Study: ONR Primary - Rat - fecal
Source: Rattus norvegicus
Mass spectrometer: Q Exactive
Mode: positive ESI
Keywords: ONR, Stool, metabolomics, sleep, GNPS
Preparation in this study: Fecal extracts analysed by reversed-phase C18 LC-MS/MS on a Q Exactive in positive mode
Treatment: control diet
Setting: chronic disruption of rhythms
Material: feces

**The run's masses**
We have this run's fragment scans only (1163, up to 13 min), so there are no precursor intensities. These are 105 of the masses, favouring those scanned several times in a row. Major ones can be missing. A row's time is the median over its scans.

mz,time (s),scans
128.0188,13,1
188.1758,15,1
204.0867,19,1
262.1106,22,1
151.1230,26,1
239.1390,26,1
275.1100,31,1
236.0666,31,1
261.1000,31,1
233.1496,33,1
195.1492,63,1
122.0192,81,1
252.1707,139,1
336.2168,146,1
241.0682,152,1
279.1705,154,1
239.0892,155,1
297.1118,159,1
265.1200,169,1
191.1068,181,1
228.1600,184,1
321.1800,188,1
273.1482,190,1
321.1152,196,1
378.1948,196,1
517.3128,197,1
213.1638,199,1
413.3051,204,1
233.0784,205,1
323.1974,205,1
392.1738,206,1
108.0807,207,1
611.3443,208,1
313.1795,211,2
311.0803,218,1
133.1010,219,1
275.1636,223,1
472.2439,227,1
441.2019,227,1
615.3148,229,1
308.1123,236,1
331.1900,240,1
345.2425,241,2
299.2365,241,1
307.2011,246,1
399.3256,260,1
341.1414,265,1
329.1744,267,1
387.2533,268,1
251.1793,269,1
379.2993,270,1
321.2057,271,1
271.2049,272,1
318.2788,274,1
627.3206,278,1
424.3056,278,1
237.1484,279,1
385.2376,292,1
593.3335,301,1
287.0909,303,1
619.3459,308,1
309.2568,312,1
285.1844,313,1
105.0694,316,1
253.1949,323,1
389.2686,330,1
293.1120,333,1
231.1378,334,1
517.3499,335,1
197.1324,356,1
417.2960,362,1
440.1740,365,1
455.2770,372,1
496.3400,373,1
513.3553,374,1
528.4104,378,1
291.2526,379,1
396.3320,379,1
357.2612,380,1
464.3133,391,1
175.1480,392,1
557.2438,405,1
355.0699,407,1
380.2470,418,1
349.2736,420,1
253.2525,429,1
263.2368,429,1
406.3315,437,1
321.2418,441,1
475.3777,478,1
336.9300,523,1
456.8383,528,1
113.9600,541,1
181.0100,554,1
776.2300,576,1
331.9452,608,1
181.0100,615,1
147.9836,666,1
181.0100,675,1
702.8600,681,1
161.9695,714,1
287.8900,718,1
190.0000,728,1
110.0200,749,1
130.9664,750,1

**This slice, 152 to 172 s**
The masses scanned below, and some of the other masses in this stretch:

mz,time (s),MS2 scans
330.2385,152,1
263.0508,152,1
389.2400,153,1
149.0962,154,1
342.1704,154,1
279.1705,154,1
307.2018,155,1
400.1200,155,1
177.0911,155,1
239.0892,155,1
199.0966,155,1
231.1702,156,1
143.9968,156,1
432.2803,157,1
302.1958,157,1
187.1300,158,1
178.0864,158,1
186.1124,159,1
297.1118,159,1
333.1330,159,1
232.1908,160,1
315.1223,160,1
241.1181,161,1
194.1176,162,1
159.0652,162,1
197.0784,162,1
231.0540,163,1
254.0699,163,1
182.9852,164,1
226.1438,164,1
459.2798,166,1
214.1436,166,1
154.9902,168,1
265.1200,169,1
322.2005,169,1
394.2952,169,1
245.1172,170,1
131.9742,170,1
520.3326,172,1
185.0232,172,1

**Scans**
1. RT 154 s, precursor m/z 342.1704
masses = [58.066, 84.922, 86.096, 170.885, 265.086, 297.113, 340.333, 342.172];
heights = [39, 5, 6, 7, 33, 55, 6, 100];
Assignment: The ion is C20H24NO4+. Confidence 1.00. Class: Aporphines.
Peaks: 58.066 C3H8N+; 86.096 C5H12N+; 265.086 C17H13O3+; 297.113 C18H17O4+ (loss of C2H7N); 342.172 C20H24NO4+ precursor

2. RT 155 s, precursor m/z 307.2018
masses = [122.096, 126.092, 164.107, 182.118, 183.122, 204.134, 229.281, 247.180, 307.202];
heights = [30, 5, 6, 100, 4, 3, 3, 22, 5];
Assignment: Best ion formula, uncertain: C17H27N2O3+. Confidence 0.51.
Peaks: 122.096 C8H12N+; 126.092 C7H12NO+; 164.107 C10H14NO+; 182.118 C10H16NO2+; 307.202 C17H27N2O3+ precursor

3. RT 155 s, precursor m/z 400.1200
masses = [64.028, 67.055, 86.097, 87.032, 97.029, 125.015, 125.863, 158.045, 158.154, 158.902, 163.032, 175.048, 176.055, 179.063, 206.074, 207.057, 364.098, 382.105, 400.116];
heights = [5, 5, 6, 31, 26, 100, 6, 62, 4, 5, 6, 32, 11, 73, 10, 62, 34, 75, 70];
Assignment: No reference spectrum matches. Formula: undetermined. Fragments with one fitting formula: 158.045 C6H8NO4+, 97.029 C5H5O2+, 86.097 C5H12N+, 67.055 C5H7+.

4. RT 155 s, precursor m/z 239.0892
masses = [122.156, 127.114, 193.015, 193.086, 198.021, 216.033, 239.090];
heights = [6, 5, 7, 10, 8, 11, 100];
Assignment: Best ion formula, uncertain: C10H16NaO5+. Another ion of the same compound would help confirm this.

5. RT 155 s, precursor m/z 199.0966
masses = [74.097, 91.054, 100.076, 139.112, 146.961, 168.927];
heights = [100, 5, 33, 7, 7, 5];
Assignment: Best ion formula, uncertain: C10H15O4+. A better scan would help confirm this. Much of the strong signal is not assigned to this ion.

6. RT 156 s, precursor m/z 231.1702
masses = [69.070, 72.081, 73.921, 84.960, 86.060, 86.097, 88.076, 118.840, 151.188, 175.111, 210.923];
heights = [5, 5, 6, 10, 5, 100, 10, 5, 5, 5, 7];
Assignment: Tentatively H-Ile-Val-OH, CCC(C)C(N)C(=O)NC(C(=O)O)C(C)C or a related isomer (C11H22N2O3, [M+H]+). Confidence 0.55.
Chance of each structure for C11H22N2O3 [M+H]+: H-Ile-Val-OH, CCC(C)C(N)C(=O)NC(C(=O)O)C(C)C (38%); Leucylvaline, CC(C)CC(N)C(=O)NC(C(=O)O)C(C)C (6%); not listed (56%)
Peaks: 69.070 C5H9+; 72.081 C4H10N+; 86.060 C4H8NO+; 86.097 C5H12N+; 88.076 C4H10NO+

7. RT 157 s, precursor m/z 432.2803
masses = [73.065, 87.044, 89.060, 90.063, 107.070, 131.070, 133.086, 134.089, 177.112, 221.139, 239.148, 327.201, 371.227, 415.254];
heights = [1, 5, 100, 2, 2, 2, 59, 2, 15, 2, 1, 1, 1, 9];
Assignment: Likely Nonaethylene glycol, OCCOCCOCCOCCOCCOCCOCCOCCOCCO (C18H38O10, [M+NH4]+). Confidence 0.88.
Chance of each structure for C18H38O10 [M+NH4]+: Nonaethylene glycol, OCCOCCOCCOCCOCCOCCOCCOCCOCCO (88%); not listed (12%)
Peaks: 87.044 C4H7O2+; 89.060 C4H9O2+ from *CCOCCO; 133.086 C6H13O3+ from *CCOCCOCCO; 177.112 C8H17O4+ from *CCOCCOCCOCCO; 415.254 C18H39O10+ (loss of NH3)

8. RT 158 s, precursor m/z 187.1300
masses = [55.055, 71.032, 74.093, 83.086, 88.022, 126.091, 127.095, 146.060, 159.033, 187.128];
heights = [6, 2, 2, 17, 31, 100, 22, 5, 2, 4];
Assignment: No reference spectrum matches. Formula: undetermined. Fragments with one fitting formula: 126.091 C7H12NO+.

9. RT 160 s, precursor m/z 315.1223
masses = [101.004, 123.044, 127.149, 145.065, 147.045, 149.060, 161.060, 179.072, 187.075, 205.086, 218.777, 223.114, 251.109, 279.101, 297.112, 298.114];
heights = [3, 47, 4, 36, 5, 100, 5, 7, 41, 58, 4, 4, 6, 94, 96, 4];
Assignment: C18H19O5+; most likely C18H18O5 as [M+H]+. No structure assigned. Confidence 0.79.
Chance of each structure for C18H18O5 [M+H]+: 4-Hydroxyenterolactone, O=C1OCC(Cc2cccc(O)c2)C1Cc1ccc(O)c(O)c1 (14%); 4'-Hydroxyenterolactone, O=C1OCC(Cc2ccc(O)c(O)c2)C1Cc1cccc(O)c1 (11%); 5-Hydroxyenterolactone, O=C1OCC(Cc2cccc(O)c2)C1Cc1cc(O)cc(O)c1 (5%); 2'-Hydroxyenterolactone, O=C1OCC(Cc2cccc(O)c2O)C1Cc1cccc(O)c1 (5%); 2-Hydroxyenterolactone, O=C1OCC(Cc2cccc(O)c2)C1Cc1cccc(O)c1O (4%); not listed (61%)
Peaks: 123.044 C7H7O2+; 145.065 C10H9O+; 147.045 C9H7O2+; 149.060 C9H9O2+; 161.060 C10H9O2+; 187.075 C12H11O2+; 205.086 C12H13O3+; 279.101 C18H15O3+ (loss of 2 H2O); 297.112 C18H17O4+ (loss of H2O)

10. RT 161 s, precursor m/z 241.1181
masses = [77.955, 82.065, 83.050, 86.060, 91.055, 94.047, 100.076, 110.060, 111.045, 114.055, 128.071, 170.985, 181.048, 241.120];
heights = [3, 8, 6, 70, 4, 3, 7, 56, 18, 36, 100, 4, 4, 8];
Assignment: The ion is C11H17N2O4+. Confidence 1.00.
Peaks: 82.065 C5H8N+; 83.050 C5H7O+; 86.060 C4H8NO+; 91.055 C7H7+; 100.076 C5H10NO+; 110.060 C6H8NO+; 111.045 C6H7O2+; 114.055 C5H8NO2+; 128.071 C6H10NO2+; 241.120 C11H17N2O4+ precursor

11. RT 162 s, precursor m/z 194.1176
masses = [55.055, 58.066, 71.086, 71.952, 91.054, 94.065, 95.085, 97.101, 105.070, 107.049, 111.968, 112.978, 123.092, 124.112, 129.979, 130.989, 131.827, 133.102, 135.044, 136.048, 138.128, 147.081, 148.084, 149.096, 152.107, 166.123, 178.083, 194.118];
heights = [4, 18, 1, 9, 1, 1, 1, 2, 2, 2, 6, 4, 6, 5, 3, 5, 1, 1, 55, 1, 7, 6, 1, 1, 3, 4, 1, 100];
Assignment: Tentatively (4-carboxyphenyl)methyl-trimethylazanium, C[N+](C)(C)Cc1ccc(C(=O)O)cc1 or a related isomer (C11H16NO2, [M]+). Confidence 0.50.
Chance of each structure for C11H16NO2 [M]+: (4-carboxyphenyl)methyl-trimethylazanium, C[N+](C)(C)Cc1ccc(C(=O)O)cc1 (28%); (3-carboxyphenyl)methyl-trimethylazanium, C[N+](C)(C)Cc1cccc(C(=O)O)c1 (3%); not listed (69%)
Peaks: 55.055 C4H7+; 58.066 C3H8N+; 124.112 C8H14N+ (loss of C3H2O2); 135.044 C8H7O2+ (loss of C3H9N); 138.128 C9H16N+ (loss of C2O2); 147.081 C10H11O+ (loss of CH5NO); 152.107 C9H14NO+ (loss of C2H2O); 166.123 C10H16NO+ (loss of CO); 194.118 C11H16NO2+ precursor

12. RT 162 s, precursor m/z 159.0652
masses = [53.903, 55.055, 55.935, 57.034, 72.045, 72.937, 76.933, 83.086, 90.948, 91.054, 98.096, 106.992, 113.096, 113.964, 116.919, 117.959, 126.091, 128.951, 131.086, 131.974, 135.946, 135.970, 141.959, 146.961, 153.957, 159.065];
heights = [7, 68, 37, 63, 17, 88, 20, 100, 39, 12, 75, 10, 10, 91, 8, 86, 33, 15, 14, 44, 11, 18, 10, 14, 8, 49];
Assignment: Best ion formula, uncertain: C7H11O4+. A better scan would help confirm this. Much of the strong signal is not assigned to this ion.

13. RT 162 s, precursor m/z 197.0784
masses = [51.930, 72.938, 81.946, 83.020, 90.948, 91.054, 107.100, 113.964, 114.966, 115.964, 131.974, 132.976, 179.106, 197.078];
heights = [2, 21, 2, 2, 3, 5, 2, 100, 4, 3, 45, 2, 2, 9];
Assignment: Likely inorganic or metal-containing ion. Confidence 0.80.

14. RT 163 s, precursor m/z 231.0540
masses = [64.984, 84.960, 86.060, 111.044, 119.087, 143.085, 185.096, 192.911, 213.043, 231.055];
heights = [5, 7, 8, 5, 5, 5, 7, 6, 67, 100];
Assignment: [M+H]+ of C6H16O5P2; best candidate, uncertain: [hydroxy(propyl)phosphoryl]oxy-propylphosphinic acid, CCCP(=O)(O)OP(=O)(O)CCC. Confidence 0.54.
Chance of each structure for C6H16O5P2 [M+H]+: [hydroxy(propyl)phosphoryl]oxy-propylphosphinic acid, CCCP(=O)(O)OP(=O)(O)CCC (54%); not listed (46%)
Peaks: 111.044 C6H7O2+; 213.043 C6H15O4P2+ (loss of H2O); 231.055 C6H17O5P2+ precursor

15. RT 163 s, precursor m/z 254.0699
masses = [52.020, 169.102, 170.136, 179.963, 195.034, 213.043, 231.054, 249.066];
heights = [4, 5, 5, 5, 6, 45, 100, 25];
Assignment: Likely metal adduct ion. Confidence 0.73.

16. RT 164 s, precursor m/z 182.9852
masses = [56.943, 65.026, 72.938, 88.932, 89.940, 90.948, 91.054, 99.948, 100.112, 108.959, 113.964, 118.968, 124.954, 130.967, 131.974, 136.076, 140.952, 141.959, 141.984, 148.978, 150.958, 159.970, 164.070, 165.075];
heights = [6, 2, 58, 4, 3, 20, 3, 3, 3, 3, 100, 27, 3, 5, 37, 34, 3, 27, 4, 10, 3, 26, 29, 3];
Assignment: Likely inorganic or metal-containing ion. Confidence 0.80.

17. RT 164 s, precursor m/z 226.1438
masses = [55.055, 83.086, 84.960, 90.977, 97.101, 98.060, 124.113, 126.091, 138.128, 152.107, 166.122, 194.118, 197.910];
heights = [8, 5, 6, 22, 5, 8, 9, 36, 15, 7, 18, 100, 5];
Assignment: C12H20NO3+; most likely C12H19NO3 as [M+H]+. No structure assigned. Confidence 0.88.
Peaks: 55.055 C4H7+; 83.086 C6H11+; 97.101 C7H13+; 98.060 C5H8NO+; 124.113 C8H14N+; 126.091 C7H12NO+; 138.128 C9H16N+ (loss of C3H4O3); 152.107 C9H14NO+ (loss of C3H6O2); 166.122 C10H16NO+ (loss of C2H4O2); 194.118 C11H16NO2+ (loss of CH4O)

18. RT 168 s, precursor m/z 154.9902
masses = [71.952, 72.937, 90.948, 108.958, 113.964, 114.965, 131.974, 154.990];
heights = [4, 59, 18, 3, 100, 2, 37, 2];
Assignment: Likely inorganic or metal-containing ion. Confidence 0.80.

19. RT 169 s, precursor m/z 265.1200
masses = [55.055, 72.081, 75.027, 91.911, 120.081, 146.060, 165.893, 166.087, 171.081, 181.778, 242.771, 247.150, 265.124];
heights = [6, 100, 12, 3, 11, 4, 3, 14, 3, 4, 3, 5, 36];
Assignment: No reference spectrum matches. Formula: undetermined. Fragments with one fitting formula: 166.087 C9H12NO2+, 120.081 C8H10N+, 72.081 C4H10N+, 55.055 C4H7+.

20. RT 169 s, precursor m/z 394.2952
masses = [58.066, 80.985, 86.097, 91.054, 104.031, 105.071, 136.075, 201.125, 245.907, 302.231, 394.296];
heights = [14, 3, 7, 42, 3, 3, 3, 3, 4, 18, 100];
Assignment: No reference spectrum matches. Formula: undetermined. Fragments with one fitting formula: 91.054 C7H7+, 86.097 C5H12N+, 58.066 C3H8N+.

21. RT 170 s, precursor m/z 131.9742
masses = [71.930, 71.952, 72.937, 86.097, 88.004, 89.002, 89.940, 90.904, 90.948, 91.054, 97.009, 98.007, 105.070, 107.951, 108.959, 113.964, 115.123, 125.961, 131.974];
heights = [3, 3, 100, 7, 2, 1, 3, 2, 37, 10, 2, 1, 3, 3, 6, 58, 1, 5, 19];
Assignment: Likely inorganic or metal-containing ion. Confidence 0.80.

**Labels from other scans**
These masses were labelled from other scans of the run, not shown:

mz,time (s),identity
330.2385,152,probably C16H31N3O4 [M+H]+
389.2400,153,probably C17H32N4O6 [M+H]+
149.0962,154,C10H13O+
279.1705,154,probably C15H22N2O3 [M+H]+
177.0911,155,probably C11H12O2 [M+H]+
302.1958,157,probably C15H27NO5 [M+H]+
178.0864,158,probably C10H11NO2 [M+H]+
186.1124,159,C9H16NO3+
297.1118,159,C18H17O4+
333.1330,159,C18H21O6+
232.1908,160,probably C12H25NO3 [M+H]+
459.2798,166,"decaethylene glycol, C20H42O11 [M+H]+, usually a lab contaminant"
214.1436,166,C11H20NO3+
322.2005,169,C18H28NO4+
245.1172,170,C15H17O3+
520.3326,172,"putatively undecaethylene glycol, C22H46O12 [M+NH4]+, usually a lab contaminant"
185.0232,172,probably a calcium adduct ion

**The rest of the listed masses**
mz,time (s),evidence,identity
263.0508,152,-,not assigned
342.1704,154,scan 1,C20H24NO4+
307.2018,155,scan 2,tentatively C17H27N2O3+
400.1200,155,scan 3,not assigned
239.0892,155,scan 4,tentatively C10H16NaO5+
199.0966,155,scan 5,tentatively C10H15O4+ (the spectrum may be mixed)
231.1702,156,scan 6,"tentatively H-Ile-Val-OH or an isomer, C11H22N2O3 [M+H]+"
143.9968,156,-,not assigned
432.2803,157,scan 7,"likely Nonaethylene glycol, C18H38O10 [M+NH4]+, usually a lab contaminant"
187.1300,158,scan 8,not assigned
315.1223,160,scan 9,probably C18H18O5 [M+H]+
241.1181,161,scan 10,C11H17N2O4+
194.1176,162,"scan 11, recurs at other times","tentatively (4-carboxyphenyl)methyl-trimethylazanium or an isomer, C11H16NO2 [M]+, usually a lab contaminant (perhaps background, or a peak's tail)"
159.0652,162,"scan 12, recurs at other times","tentatively C7H11O4+ (the spectrum may be mixed) (perhaps background, or a peak's tail)"
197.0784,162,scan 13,probably an inorganic or metal-containing ion
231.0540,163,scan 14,"tentatively [hydroxy(propyl)phosphoryl]oxy-propylphosphinic acid, C6H16O5P2 [M+H]+"
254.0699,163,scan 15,probably a metal adduct ion
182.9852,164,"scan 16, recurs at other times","probably an inorganic or metal-containing ion (perhaps background, or a peak's tail)"
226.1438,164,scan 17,probably C12H19NO3 [M+H]+
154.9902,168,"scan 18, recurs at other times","probably an inorganic or metal-containing ion (perhaps background, or a peak's tail)"
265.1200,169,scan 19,not assigned
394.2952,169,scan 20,not assigned
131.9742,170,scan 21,probably an inorganic or metal-containing ion